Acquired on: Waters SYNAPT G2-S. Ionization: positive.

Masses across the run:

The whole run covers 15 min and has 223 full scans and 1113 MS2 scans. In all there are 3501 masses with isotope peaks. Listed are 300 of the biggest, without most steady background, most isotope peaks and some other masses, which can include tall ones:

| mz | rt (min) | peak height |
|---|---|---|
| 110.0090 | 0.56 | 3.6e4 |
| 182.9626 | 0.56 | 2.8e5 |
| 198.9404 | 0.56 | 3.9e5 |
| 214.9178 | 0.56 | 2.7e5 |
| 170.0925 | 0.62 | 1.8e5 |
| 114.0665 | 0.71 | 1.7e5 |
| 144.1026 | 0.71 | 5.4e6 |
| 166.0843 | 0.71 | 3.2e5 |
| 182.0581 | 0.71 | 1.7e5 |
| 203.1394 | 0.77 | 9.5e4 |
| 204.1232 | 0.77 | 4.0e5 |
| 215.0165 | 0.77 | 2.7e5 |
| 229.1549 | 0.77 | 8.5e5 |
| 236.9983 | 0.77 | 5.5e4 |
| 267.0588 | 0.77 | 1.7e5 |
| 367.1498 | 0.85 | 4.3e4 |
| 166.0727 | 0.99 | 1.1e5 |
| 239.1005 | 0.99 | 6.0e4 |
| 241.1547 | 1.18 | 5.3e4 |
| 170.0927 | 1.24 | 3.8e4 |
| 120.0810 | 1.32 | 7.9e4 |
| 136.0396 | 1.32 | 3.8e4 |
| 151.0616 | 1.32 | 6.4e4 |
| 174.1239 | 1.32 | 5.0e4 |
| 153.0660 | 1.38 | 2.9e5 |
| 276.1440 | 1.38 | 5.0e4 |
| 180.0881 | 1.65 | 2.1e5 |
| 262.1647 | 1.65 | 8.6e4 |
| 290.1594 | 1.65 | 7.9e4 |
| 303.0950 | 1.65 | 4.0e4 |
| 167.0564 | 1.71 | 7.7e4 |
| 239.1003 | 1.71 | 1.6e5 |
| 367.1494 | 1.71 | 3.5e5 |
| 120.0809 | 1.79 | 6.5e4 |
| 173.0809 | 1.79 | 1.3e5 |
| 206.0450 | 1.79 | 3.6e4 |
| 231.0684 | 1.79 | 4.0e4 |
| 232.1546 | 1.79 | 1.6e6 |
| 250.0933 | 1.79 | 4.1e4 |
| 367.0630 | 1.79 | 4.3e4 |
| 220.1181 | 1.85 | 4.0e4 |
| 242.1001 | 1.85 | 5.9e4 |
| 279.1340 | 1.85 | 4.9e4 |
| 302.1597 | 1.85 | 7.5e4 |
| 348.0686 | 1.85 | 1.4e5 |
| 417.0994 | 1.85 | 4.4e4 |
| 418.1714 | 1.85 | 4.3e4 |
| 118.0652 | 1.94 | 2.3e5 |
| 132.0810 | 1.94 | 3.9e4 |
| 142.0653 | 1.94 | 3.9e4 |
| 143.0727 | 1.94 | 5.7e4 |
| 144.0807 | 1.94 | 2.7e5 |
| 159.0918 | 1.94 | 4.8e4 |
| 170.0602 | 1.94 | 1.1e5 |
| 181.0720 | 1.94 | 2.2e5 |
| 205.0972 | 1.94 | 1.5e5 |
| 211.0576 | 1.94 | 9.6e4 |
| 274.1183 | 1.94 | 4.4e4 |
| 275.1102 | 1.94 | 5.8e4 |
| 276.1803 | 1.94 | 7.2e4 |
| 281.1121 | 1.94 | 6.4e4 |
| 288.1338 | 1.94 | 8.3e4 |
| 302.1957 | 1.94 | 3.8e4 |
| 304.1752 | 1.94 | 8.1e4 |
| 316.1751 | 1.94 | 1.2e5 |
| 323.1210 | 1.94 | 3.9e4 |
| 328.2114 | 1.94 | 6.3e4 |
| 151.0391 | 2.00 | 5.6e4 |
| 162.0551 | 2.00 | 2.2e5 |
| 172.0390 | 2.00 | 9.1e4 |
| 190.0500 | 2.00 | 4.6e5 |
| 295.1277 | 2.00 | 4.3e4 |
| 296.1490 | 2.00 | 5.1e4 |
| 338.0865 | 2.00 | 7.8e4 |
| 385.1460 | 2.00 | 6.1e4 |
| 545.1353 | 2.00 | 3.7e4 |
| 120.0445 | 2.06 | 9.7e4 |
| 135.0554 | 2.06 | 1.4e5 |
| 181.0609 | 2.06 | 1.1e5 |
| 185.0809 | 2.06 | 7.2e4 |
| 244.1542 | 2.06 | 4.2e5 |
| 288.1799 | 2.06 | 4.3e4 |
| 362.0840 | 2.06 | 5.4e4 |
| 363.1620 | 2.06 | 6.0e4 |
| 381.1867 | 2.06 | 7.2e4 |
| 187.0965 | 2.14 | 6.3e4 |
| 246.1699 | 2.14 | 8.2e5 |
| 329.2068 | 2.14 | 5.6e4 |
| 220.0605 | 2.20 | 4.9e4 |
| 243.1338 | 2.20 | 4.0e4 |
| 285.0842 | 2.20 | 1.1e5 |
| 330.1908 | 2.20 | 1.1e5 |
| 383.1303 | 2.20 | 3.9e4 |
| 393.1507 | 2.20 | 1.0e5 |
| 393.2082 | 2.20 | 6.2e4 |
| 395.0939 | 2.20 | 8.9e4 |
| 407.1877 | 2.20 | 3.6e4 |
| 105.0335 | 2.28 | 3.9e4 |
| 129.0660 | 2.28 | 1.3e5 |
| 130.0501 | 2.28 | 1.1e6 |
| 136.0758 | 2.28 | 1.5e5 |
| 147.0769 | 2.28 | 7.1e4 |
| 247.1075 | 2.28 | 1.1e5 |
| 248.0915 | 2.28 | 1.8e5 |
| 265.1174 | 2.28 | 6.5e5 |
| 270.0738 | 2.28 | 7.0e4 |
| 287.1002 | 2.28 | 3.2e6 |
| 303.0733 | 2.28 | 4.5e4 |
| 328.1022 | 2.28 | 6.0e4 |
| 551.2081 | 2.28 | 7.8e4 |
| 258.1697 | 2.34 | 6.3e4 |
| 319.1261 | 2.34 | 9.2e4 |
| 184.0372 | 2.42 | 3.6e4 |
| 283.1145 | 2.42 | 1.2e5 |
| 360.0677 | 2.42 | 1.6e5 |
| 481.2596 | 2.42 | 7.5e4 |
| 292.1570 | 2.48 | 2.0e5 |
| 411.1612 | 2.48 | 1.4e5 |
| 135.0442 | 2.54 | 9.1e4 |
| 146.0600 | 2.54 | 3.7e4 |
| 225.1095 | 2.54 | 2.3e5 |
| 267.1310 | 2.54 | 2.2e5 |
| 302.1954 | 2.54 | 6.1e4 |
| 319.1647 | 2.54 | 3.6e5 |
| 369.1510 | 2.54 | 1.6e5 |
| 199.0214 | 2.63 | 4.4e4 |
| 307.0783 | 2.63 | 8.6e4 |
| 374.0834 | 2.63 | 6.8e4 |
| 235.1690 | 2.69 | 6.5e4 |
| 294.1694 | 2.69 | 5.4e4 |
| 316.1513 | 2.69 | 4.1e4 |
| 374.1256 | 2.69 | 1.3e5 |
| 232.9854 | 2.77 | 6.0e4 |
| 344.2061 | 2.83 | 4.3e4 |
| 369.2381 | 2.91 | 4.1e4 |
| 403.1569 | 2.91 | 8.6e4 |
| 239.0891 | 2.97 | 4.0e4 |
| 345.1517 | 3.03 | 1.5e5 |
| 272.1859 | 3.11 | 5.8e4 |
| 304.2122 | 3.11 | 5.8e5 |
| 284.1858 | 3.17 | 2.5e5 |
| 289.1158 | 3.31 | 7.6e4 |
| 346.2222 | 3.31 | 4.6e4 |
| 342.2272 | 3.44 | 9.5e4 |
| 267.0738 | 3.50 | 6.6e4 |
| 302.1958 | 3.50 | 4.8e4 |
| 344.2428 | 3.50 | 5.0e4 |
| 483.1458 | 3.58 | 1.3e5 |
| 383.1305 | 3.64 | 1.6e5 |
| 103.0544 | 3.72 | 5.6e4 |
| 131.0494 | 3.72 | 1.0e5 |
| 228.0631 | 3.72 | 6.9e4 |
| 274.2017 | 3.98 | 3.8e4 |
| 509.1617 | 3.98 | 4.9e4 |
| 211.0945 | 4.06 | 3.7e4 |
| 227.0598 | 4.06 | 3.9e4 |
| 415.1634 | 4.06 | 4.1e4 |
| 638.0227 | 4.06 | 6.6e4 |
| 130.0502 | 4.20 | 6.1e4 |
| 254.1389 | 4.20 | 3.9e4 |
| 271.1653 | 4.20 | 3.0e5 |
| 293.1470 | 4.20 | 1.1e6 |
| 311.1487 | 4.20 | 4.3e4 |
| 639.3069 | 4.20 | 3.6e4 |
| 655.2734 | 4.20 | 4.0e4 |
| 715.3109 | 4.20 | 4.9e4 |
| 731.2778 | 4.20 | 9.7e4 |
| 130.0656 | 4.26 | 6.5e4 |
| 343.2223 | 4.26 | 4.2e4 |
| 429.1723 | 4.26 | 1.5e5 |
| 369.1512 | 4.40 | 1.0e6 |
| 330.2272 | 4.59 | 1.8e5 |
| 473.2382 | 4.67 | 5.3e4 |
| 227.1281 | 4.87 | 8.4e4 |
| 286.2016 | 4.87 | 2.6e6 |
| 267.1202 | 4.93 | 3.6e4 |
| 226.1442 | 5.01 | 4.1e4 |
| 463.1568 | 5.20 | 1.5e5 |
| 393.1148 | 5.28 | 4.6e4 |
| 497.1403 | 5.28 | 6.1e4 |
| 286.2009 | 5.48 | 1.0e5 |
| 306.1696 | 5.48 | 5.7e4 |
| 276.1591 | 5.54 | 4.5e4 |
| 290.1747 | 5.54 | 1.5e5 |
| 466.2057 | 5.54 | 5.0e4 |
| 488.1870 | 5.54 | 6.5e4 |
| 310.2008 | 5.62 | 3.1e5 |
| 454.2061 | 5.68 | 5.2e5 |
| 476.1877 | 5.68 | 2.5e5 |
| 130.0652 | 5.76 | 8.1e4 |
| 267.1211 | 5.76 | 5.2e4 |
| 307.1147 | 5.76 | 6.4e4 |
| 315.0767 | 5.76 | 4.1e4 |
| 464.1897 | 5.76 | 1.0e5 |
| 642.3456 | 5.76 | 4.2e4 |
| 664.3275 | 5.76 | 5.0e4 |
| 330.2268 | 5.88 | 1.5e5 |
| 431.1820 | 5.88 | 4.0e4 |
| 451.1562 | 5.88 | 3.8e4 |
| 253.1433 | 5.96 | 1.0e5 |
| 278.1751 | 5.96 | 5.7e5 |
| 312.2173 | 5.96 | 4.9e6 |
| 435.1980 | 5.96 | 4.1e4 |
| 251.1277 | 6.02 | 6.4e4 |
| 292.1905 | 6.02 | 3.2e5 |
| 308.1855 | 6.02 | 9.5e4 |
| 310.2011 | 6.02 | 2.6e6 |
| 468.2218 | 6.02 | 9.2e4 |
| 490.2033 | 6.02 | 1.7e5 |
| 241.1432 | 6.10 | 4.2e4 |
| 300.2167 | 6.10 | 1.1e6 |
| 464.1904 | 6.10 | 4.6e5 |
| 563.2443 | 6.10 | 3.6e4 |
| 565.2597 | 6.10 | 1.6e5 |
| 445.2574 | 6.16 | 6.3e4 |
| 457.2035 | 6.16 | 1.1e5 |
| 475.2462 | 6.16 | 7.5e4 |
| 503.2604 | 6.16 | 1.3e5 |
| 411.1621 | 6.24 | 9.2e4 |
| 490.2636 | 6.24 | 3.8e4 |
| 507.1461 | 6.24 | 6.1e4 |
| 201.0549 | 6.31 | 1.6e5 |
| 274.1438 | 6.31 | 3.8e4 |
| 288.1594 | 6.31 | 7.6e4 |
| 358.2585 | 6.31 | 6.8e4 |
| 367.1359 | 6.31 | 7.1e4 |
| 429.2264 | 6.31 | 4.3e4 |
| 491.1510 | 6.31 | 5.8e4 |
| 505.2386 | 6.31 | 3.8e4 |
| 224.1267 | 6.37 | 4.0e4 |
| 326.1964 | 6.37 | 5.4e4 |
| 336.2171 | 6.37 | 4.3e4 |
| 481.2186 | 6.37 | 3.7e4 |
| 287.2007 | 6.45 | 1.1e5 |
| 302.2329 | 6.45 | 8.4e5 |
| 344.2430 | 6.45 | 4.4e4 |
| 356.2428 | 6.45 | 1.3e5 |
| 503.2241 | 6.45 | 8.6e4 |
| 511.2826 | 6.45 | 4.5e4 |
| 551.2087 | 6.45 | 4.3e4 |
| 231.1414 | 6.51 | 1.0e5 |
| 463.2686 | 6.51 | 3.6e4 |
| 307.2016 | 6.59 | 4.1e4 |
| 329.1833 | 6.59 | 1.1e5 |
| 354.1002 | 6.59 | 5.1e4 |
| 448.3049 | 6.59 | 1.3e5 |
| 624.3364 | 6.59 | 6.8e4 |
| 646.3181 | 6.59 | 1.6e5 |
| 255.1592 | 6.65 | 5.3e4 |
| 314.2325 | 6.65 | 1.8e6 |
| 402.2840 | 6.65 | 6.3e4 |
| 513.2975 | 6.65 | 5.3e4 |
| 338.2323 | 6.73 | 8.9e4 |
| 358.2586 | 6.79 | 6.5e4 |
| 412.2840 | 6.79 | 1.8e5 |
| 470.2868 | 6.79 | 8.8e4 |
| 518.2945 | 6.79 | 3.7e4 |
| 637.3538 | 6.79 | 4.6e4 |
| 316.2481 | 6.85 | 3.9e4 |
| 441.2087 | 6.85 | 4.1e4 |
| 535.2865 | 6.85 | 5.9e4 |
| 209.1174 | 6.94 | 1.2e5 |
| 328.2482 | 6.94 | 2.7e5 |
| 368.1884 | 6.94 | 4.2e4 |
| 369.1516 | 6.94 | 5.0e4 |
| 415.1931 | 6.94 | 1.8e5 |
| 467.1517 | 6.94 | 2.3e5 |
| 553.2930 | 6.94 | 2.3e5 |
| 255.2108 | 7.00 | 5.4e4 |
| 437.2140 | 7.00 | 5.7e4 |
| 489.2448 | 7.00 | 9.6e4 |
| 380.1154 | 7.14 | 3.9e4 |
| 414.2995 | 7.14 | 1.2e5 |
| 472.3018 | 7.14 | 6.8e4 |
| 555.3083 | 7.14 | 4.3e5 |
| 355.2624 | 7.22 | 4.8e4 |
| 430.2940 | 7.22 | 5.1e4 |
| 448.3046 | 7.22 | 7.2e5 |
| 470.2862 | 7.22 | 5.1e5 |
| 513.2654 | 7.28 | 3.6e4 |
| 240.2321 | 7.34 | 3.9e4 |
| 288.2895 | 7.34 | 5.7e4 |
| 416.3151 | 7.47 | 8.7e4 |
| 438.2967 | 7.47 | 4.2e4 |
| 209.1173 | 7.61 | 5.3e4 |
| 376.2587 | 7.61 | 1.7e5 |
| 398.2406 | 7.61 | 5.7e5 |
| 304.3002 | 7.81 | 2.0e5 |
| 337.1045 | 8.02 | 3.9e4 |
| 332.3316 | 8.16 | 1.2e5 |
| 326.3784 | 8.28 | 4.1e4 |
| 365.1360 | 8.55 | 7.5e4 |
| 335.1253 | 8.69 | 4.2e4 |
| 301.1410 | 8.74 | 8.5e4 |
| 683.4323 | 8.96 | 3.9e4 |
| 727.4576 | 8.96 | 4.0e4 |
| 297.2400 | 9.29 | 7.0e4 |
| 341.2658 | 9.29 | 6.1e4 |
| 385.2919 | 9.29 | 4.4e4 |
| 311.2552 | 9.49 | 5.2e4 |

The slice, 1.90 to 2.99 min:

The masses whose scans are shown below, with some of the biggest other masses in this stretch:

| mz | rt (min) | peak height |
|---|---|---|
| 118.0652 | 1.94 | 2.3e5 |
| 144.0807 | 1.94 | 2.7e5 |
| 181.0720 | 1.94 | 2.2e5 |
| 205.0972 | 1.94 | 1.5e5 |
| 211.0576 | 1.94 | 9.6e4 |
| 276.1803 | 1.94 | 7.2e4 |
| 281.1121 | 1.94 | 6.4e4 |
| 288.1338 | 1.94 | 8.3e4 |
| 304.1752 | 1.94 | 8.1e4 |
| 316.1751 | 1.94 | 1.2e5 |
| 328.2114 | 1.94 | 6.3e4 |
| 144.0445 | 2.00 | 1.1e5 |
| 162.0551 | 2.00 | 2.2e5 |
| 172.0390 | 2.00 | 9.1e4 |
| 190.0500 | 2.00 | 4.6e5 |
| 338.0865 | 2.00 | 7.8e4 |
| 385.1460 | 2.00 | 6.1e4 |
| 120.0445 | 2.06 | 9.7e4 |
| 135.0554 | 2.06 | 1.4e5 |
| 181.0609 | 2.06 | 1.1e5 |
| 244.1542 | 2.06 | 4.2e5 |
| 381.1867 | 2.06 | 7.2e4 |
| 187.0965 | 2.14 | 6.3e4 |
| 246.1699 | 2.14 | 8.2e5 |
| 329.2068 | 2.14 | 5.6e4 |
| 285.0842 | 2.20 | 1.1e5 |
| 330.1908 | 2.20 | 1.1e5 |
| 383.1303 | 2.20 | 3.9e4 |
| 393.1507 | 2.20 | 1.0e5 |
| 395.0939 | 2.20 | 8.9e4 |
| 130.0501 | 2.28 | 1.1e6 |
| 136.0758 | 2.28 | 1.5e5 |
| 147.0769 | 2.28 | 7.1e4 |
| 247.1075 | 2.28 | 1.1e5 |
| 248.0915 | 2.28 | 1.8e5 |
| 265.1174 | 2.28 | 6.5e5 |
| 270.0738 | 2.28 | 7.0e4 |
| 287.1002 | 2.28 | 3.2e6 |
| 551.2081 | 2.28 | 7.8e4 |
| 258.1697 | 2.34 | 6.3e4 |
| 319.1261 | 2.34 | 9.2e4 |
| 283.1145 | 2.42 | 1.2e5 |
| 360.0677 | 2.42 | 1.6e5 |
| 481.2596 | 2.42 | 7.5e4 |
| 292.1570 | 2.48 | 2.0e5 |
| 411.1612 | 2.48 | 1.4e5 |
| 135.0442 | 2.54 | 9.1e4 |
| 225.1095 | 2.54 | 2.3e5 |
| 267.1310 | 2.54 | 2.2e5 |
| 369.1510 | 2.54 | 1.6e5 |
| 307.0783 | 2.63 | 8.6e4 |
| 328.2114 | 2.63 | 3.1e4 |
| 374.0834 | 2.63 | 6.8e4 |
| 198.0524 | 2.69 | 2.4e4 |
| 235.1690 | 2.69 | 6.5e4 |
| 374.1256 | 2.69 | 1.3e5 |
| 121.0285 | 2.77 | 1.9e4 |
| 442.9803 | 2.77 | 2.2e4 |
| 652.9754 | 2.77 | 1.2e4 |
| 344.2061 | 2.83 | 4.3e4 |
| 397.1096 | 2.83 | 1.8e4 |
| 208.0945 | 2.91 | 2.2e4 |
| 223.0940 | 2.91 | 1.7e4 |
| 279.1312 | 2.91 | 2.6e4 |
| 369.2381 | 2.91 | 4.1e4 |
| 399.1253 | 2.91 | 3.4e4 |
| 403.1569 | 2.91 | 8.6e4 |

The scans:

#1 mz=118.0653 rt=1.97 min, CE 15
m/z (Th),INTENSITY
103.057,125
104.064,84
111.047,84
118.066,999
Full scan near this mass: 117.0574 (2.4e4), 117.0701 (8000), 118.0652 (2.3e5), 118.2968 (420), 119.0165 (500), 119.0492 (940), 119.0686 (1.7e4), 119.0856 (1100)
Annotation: Best ion formula, uncertain: C8H8N+. May be an in-source fragment.

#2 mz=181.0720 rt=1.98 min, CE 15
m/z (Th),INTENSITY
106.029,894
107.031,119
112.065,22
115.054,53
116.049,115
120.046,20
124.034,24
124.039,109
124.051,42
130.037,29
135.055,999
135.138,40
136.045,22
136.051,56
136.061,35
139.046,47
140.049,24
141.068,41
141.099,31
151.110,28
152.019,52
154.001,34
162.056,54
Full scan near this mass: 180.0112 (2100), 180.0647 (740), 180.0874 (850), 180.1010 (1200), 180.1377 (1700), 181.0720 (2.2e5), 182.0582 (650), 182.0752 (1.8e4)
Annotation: Best ion formula, uncertain: C7H9N4O2+. This scan alone may not settle the call.

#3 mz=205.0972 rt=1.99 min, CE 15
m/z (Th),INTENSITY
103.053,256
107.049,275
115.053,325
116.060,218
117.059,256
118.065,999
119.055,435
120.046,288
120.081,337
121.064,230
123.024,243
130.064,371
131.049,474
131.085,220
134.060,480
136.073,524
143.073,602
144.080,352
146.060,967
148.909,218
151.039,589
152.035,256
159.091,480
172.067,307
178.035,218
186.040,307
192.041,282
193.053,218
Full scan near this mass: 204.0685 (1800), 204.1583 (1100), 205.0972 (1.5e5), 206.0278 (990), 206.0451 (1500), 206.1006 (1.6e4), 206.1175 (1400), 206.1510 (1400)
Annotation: Best ion formula, uncertain: C11H13N2O2+.
Peak formulas, by exact mass:
- 103.053 C8H7+
- 107.049 C7H7O+
- 115.053 C9H7+
- 118.065 C8H8N+
- 120.046 C7H6NO+
- 120.081 C8H10N+
- 121.064 C8H9O+
- 130.064 C9H8N+
- 131.049 C9H7O+
- 131.085 C10H11+
- 134.060 C8H8NO+
- 144.080 C10H10N+
- 146.060 C9H8NO+
- 159.091 C10H11N2+
Ranked candidates for C11H12N2O2 [M+H]+:
- Tryptophan, NC(Cc1c[nH]c2ccccc12)C(=O)O 0.32
- 3-hydroxymethylantipyrine, Cn1c(CO)cc(=O)n1-c1ccccc1 0.04
- none of these 0.64

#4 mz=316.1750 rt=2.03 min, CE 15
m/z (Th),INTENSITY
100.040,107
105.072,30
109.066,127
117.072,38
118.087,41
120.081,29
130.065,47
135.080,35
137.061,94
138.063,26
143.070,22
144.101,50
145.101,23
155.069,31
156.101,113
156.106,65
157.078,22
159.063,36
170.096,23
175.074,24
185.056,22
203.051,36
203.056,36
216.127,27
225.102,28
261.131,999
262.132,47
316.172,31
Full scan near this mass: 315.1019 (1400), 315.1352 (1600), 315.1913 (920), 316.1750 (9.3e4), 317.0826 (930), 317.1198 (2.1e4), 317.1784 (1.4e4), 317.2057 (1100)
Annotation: Tentatively the lipid CAR 8:2;O2 (C15H25NO6, [M+H]+). This scan alone may not settle the call.
Peak formulas, by exact mass:
- 100.040 C4H6NO2+
- 109.066 C7H9O+
- 118.087 C5H12NO2+
- 130.065 C9H8N+
- 137.061 C8H9O2+
- 144.101 C7H14NO2+
- 156.101 C8H14NO2+
- 261.131 C12H21O6+
- 316.172 C15H26NO6+ (precursor)

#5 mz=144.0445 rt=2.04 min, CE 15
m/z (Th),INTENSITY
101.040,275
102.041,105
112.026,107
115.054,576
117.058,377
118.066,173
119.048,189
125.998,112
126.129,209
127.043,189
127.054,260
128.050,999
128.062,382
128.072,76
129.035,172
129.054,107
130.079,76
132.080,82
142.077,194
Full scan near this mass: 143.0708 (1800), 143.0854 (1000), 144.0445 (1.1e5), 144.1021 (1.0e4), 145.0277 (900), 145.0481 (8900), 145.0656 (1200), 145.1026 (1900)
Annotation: Composition C9H6NO+; not identified further. May be an in-source fragment.

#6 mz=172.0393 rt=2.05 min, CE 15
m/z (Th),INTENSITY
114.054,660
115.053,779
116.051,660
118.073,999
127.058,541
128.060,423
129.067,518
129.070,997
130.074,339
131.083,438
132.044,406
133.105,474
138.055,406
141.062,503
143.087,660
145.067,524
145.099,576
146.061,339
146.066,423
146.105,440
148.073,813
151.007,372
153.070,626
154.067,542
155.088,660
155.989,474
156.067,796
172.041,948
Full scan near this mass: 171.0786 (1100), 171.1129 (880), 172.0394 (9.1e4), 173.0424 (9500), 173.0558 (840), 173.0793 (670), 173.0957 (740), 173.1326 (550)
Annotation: Composition C10H6NO2+; not identified further. Another ion of the same compound would help confirm this. Some main peaks are unassigned, so the spectrum may be mixed.

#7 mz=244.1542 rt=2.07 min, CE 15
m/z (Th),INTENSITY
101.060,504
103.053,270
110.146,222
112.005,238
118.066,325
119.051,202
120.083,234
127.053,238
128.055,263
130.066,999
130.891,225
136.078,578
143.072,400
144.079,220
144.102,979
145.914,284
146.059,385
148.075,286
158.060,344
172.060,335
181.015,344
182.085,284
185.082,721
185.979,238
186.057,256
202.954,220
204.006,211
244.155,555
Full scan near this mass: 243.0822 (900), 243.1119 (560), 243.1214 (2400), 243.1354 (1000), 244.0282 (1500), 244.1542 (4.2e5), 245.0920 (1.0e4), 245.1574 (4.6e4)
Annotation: Best ion formula, uncertain: C12H22NO4+. This scan alone may not settle the call.

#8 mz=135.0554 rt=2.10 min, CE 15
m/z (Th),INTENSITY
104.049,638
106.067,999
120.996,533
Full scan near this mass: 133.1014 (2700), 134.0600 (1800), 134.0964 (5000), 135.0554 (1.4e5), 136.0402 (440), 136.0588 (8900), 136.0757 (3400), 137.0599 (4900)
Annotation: Best ion formula, uncertain: C7H7N2O+. This scan alone may not settle the call.

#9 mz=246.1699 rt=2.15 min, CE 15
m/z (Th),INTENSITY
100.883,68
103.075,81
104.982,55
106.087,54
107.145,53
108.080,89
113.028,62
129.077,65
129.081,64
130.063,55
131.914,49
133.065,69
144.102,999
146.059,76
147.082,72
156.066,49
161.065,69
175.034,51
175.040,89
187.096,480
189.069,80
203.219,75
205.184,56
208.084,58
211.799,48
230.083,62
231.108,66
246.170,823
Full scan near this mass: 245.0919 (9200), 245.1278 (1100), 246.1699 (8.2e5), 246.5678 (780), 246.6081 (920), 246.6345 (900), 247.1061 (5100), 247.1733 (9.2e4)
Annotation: Best ion formula, uncertain: C12H24NO4+.
Peak formulas, by exact mass:
- 103.075 C5H11O2+
- 106.087 C4H12NO2+
- 108.080 C7H10N+
- 133.065 C9H9O+
- 144.102 C7H14NO2+
- 187.096 C9H15O4+
- 246.170 C12H24NO4+ (precursor)

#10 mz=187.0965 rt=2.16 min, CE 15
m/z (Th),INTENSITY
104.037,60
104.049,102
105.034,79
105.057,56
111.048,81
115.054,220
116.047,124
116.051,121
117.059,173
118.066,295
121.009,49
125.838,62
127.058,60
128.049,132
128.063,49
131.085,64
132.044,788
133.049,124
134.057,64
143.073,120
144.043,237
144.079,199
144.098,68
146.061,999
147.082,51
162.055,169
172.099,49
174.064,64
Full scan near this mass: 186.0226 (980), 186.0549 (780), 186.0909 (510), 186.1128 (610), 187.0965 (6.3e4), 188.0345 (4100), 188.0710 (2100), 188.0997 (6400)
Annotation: Comes out with scan 9, which has this ion among its fragments, so it may be a piece broken off in the ion source. Without that clue: Best ion formula, uncertain: C9H15O4+. May be an in-source fragment. Some main peaks are unassigned, so the spectrum may be mixed.

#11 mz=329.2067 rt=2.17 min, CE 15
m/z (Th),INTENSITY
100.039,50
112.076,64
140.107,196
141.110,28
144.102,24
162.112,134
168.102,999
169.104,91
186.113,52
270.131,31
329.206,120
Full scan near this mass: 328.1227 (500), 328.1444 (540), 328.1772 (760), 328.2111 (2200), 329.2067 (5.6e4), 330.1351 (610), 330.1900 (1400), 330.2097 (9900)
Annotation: C16H29N2O5+; most likely C16H28N2O5 as [M+H]+. No structure assigned.
Peak formulas, by exact mass:
- 100.039 C4H6NO2+
- 112.076 C6H10NO+
- 140.107 C8H14NO+
- 162.112 C7H16NO3+
- 168.102 C9H14NO2+
- 186.113 C9H16NO3+
- 329.206 C16H29N2O5+ (precursor)
Ranked candidates for C16H28N2O5 [M+H]+:
- C[N+](C)(C)CC(CC(=O)[O-])OC(=O)CCC(=O)N1CCCCC1 (in silico) 0.18
- none of these 0.82

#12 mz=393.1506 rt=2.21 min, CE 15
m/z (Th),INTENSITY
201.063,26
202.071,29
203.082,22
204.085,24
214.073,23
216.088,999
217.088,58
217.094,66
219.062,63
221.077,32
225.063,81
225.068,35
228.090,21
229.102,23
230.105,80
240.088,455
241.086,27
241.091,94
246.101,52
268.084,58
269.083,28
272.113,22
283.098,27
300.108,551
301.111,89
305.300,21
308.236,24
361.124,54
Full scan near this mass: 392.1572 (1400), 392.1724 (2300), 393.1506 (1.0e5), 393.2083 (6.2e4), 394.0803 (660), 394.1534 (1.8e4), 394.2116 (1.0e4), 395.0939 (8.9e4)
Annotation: [M+H]+ of C16H20N6O6; best candidate, uncertain: COC(=O)NC(C(=O)OC)C(O)Cc1c(C)nc2n(C)c3nc[nH]c3c(=O)n12. Likely class: Carboxylic acids and derivatives.
Peak formulas, by exact mass:
- 225.063 C8H9N4O4+
- 230.105 C11H12N5O+
- 300.108 C14H14N5O3+
- 361.124 C15H17N6O5+
Ranked candidates for C16H20N6O6 [M+H]+:
- COC(=O)NC(C(=O)OC)C(O)Cc1c(C)nc2n(C)c3nc[nH]c3c(=O)n12 0.64
- COC(=O)NC(CC(O)c1c(C)nc2n(C)c3nc[nH]c3c(=O)n12)C(=O)OC (in silico) 0.03
- none of these 0.33

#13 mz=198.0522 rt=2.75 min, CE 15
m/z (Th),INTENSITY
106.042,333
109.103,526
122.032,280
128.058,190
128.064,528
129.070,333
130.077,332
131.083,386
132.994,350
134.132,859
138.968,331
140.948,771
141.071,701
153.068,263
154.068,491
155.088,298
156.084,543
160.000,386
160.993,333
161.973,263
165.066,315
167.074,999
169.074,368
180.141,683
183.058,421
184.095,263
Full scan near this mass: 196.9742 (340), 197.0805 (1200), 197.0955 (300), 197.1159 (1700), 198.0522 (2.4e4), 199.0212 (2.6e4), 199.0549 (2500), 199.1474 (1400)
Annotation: Composition C10H9NNaO2+; not identified further. Another ion of the same compound would help confirm this. Some main peaks are unassigned, so the spectrum may be mixed.

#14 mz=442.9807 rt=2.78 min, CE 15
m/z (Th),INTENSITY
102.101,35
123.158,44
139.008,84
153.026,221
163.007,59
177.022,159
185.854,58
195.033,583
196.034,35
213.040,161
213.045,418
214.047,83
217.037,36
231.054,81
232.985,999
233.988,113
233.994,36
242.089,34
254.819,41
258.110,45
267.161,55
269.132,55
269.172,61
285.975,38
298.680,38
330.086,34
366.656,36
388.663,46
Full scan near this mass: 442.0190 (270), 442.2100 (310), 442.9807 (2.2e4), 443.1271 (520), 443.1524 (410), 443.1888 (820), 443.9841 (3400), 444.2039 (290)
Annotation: Reads as inorganic or metal-containing ion. This scan alone may not settle the call.

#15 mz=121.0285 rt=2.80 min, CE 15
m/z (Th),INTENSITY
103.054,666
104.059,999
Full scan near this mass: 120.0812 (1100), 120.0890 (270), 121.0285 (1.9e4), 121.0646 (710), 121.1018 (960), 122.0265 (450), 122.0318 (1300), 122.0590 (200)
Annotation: Best ion formula, uncertain: C7H5O2+. May be an in-source fragment. Some main peaks are unassigned, so the spectrum may be mixed.

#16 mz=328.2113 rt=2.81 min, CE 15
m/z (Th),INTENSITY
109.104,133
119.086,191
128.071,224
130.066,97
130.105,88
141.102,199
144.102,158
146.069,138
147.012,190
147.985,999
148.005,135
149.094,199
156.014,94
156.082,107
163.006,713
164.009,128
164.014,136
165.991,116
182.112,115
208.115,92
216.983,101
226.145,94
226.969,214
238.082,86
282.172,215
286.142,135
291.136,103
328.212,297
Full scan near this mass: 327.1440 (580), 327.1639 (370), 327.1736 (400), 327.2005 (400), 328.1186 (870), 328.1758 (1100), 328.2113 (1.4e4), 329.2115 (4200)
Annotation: Low-mass fragments fit 156.082 C11H10N+, 130.066 C9H8N+, 119.086 C9H11+.

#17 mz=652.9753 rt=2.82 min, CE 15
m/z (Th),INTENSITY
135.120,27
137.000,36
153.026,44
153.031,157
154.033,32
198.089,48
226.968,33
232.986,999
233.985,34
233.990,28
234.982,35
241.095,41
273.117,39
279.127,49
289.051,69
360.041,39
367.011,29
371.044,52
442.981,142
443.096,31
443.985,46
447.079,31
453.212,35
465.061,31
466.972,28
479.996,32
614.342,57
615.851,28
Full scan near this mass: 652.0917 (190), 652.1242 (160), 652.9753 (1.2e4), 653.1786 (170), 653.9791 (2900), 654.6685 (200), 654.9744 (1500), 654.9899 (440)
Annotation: Reads as inorganic or metal-containing ion. This scan alone may not settle the call.

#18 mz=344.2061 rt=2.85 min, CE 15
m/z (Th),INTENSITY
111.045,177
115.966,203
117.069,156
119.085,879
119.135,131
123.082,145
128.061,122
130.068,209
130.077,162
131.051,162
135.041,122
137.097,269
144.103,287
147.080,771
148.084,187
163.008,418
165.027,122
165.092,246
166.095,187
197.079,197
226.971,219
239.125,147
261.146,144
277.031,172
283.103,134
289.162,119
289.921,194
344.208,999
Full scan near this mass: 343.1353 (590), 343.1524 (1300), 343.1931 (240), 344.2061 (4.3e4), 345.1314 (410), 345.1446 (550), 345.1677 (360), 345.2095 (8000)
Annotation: Composition C17H30NO6+; not identified further. This scan alone may not settle the call.

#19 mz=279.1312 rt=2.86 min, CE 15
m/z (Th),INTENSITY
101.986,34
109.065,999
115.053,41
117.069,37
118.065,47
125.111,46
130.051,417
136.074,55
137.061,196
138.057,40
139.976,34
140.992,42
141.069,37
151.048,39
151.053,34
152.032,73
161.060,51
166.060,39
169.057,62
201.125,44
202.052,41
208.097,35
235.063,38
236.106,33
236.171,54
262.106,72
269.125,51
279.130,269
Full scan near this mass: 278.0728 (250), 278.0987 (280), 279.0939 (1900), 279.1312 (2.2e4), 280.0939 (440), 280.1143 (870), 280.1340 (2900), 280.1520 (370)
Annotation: Best ion formula, uncertain: C12H20N2NaO4+. This scan alone may not settle the call.
Peak formulas, by exact mass:
- 109.065 C7H9O+
- 118.065 C8H8N+
- 130.051 C5H8NO3+
- 136.074 C6H11NNaO+
- 137.061 C8H9O2+
- 152.032 C5H7NNaO3+
- 161.060 C10H9O2+
- 169.057 C5H10N2NaO3+
- 262.106 C12H17NNaO4+
- 279.130 C12H20N2NaO4+ (precursor)

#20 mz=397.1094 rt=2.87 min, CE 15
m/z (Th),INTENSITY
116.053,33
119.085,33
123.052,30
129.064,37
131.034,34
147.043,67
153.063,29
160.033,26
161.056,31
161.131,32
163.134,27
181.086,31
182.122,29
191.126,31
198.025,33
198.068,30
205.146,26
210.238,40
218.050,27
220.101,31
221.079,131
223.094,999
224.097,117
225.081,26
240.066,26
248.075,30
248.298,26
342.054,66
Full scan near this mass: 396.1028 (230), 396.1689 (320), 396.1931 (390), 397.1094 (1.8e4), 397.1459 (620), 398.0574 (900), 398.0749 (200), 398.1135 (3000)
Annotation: Losses from the precursor: C6H8O6 to 221.079.

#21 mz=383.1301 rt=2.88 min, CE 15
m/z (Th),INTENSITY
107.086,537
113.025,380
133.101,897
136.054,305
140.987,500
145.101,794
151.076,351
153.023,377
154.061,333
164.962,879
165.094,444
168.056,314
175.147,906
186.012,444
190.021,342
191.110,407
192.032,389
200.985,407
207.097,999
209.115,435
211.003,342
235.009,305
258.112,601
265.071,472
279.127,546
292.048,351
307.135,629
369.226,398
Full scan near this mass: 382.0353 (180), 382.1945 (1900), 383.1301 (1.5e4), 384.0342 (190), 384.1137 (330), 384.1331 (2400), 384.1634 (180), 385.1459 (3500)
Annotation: Losses from the precursor: C6H8O6 to 207.097. Low-mass fragments fit 107.086 C8H11+.

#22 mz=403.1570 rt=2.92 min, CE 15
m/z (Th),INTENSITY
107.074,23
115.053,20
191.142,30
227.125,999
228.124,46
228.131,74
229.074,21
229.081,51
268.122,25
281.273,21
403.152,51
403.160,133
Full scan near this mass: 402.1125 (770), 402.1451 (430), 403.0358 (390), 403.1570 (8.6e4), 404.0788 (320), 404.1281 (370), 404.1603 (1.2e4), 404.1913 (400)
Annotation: Best ion formula, uncertain: C16H28NaO10+.
Peak formulas, by exact mass:
- 227.125 C10H20NaO4+
- 403.160 C16H28NaO10+ (precursor)

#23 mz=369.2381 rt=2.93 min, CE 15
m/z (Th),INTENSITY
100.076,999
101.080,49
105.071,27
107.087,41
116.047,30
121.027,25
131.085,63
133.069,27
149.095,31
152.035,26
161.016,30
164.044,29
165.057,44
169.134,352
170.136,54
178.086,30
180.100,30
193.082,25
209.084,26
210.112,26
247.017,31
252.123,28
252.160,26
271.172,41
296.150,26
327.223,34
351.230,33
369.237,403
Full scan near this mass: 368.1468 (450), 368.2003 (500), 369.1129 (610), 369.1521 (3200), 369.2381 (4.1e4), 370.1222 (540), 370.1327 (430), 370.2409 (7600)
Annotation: Best ion formula, uncertain: C19H33N2O5+.
Peak formulas, by exact mass:
- 100.076 C5H10NO+
- 107.087 C8H11+
- 131.085 C10H11+
- 169.134 C9H17N2O+
- 271.172 C18H23O2+
- 369.237 C19H33N2O5+ (precursor)

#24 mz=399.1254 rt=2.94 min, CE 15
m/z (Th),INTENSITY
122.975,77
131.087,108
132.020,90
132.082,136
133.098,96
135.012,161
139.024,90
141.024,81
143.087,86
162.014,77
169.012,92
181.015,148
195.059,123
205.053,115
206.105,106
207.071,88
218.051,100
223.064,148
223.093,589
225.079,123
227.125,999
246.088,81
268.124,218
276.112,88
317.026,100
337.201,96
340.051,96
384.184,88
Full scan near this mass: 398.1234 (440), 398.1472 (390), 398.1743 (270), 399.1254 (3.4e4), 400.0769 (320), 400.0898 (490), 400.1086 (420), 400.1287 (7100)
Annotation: Losses from the precursor: C6H8O6 to 223.093. Low-mass fragments fit 131.087 C10H11+.

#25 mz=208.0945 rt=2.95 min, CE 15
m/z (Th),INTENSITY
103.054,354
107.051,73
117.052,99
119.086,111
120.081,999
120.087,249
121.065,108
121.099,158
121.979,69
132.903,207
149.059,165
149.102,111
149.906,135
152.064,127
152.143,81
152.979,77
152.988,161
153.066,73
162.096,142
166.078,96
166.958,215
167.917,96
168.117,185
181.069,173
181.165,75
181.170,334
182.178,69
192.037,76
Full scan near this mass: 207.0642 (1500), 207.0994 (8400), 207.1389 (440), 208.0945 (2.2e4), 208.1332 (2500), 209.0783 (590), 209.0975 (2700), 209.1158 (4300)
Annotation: No annotation.

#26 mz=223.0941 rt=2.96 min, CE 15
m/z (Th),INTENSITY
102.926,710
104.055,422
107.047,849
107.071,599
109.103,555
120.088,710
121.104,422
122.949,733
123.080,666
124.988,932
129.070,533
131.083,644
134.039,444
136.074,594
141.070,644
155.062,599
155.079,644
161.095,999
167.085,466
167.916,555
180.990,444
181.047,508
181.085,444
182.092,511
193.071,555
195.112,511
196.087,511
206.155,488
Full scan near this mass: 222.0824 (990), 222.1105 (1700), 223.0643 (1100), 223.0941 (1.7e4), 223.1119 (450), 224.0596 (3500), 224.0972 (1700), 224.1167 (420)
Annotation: Best ion formula, uncertain: C10H16NaO4+. Some main peaks are unassigned, so the spectrum may be mixed.

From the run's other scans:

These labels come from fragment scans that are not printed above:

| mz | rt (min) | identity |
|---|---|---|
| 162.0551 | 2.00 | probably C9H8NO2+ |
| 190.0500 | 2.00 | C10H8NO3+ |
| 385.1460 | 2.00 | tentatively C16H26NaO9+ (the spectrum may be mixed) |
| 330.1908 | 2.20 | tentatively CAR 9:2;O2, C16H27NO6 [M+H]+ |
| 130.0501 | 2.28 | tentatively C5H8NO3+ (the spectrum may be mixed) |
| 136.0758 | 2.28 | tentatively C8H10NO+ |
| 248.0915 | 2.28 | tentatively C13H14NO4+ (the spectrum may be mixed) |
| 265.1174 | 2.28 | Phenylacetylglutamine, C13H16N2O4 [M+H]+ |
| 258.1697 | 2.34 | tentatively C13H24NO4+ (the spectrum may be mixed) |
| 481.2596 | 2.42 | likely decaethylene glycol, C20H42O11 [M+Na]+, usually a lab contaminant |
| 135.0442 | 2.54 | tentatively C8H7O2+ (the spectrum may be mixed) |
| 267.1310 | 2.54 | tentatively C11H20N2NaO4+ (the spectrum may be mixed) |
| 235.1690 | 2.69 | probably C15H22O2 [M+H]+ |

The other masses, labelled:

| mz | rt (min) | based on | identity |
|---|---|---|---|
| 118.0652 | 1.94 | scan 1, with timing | C8H8N+, probably an in-source fragment of the molecule that gives 205.0972 (tentatively C11H13N2O2+) |
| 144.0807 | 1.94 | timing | probably an in-source fragment of the molecule that gives 205.0972 (tentatively C11H13N2O2+) |
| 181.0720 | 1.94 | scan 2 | tentatively C7H9N4O2+ |
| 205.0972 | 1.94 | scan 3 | tentatively C11H13N2O2+ |
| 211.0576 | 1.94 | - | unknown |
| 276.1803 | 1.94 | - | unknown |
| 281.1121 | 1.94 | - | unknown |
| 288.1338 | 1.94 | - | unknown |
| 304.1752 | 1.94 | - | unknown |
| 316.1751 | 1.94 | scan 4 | tentatively CAR 8:2;O2, C15H25NO6 [M+H]+ |
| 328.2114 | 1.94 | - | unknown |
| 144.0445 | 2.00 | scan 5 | probably C9H6NO+ |
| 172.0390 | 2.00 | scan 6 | probably C10H6NO2+ (the spectrum may be mixed) |
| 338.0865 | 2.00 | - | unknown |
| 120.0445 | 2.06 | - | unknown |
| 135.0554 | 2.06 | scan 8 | tentatively C7H7N2O+ |
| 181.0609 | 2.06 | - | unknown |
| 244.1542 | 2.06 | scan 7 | tentatively C12H22NO4+ |
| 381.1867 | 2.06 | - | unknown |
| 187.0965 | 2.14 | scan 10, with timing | C9H15O4+, probably an in-source fragment of the molecule that gives 246.1699 (tentatively C12H24NO4+) |
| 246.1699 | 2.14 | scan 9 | tentatively C12H24NO4+ |
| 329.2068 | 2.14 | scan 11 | probably C16H28N2O5 [M+H]+ |
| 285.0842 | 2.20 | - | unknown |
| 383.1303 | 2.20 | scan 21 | unknown |
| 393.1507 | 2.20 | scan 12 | tentatively COC(=O)NC(C(=O)OC)C(O)Cc1c(C)nc2n(C)c3nc[nH]c3c(=O)n12, C16H20N6O6 [M+H]+ |
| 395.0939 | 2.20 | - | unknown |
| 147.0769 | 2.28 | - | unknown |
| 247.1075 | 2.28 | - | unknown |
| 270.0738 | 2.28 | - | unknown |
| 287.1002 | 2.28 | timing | probably [M+Na]+ of the molecule that gives 265.1174 (Phenylacetylglutamine) |
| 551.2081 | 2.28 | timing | probably [2M+Na]+ of the molecule that gives 265.1174 (Phenylacetylglutamine) |
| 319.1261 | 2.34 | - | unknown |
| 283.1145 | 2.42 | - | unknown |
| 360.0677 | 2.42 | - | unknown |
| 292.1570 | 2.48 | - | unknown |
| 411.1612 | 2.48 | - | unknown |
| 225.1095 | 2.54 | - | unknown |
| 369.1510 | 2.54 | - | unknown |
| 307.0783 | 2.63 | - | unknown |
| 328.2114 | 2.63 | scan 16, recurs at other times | unknown (perhaps background, or a peak's tail) |
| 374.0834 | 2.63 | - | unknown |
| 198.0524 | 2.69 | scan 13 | probably C10H9NNaO2+ (the spectrum may be mixed) |
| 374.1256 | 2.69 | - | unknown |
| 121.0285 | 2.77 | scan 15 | tentatively C7H5O2+ (the spectrum may be mixed) |
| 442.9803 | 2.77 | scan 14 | probably an inorganic or metal-containing ion |
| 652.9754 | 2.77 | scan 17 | probably an inorganic or metal-containing ion |
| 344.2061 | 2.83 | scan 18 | probably C17H30NO6+ |
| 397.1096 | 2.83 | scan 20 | unknown |
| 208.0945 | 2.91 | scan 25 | unknown |
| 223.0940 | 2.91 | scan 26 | tentatively C10H16NaO4+ (the spectrum may be mixed) |
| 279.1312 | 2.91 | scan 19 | tentatively C12H20N2NaO4+ |
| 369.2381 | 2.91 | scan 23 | tentatively C19H33N2O5+ |
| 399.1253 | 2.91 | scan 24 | unknown |
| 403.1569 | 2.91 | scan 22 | tentatively C16H28NaO10+ |

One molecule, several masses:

- At 2.28 min, 3 masses probably come from one molecule, Phenylacetylglutamine (C13H16N2O4): 265.1174 [M+H]+, 287.1002 [M+Na]+ and 551.2081 [2M+Na]+.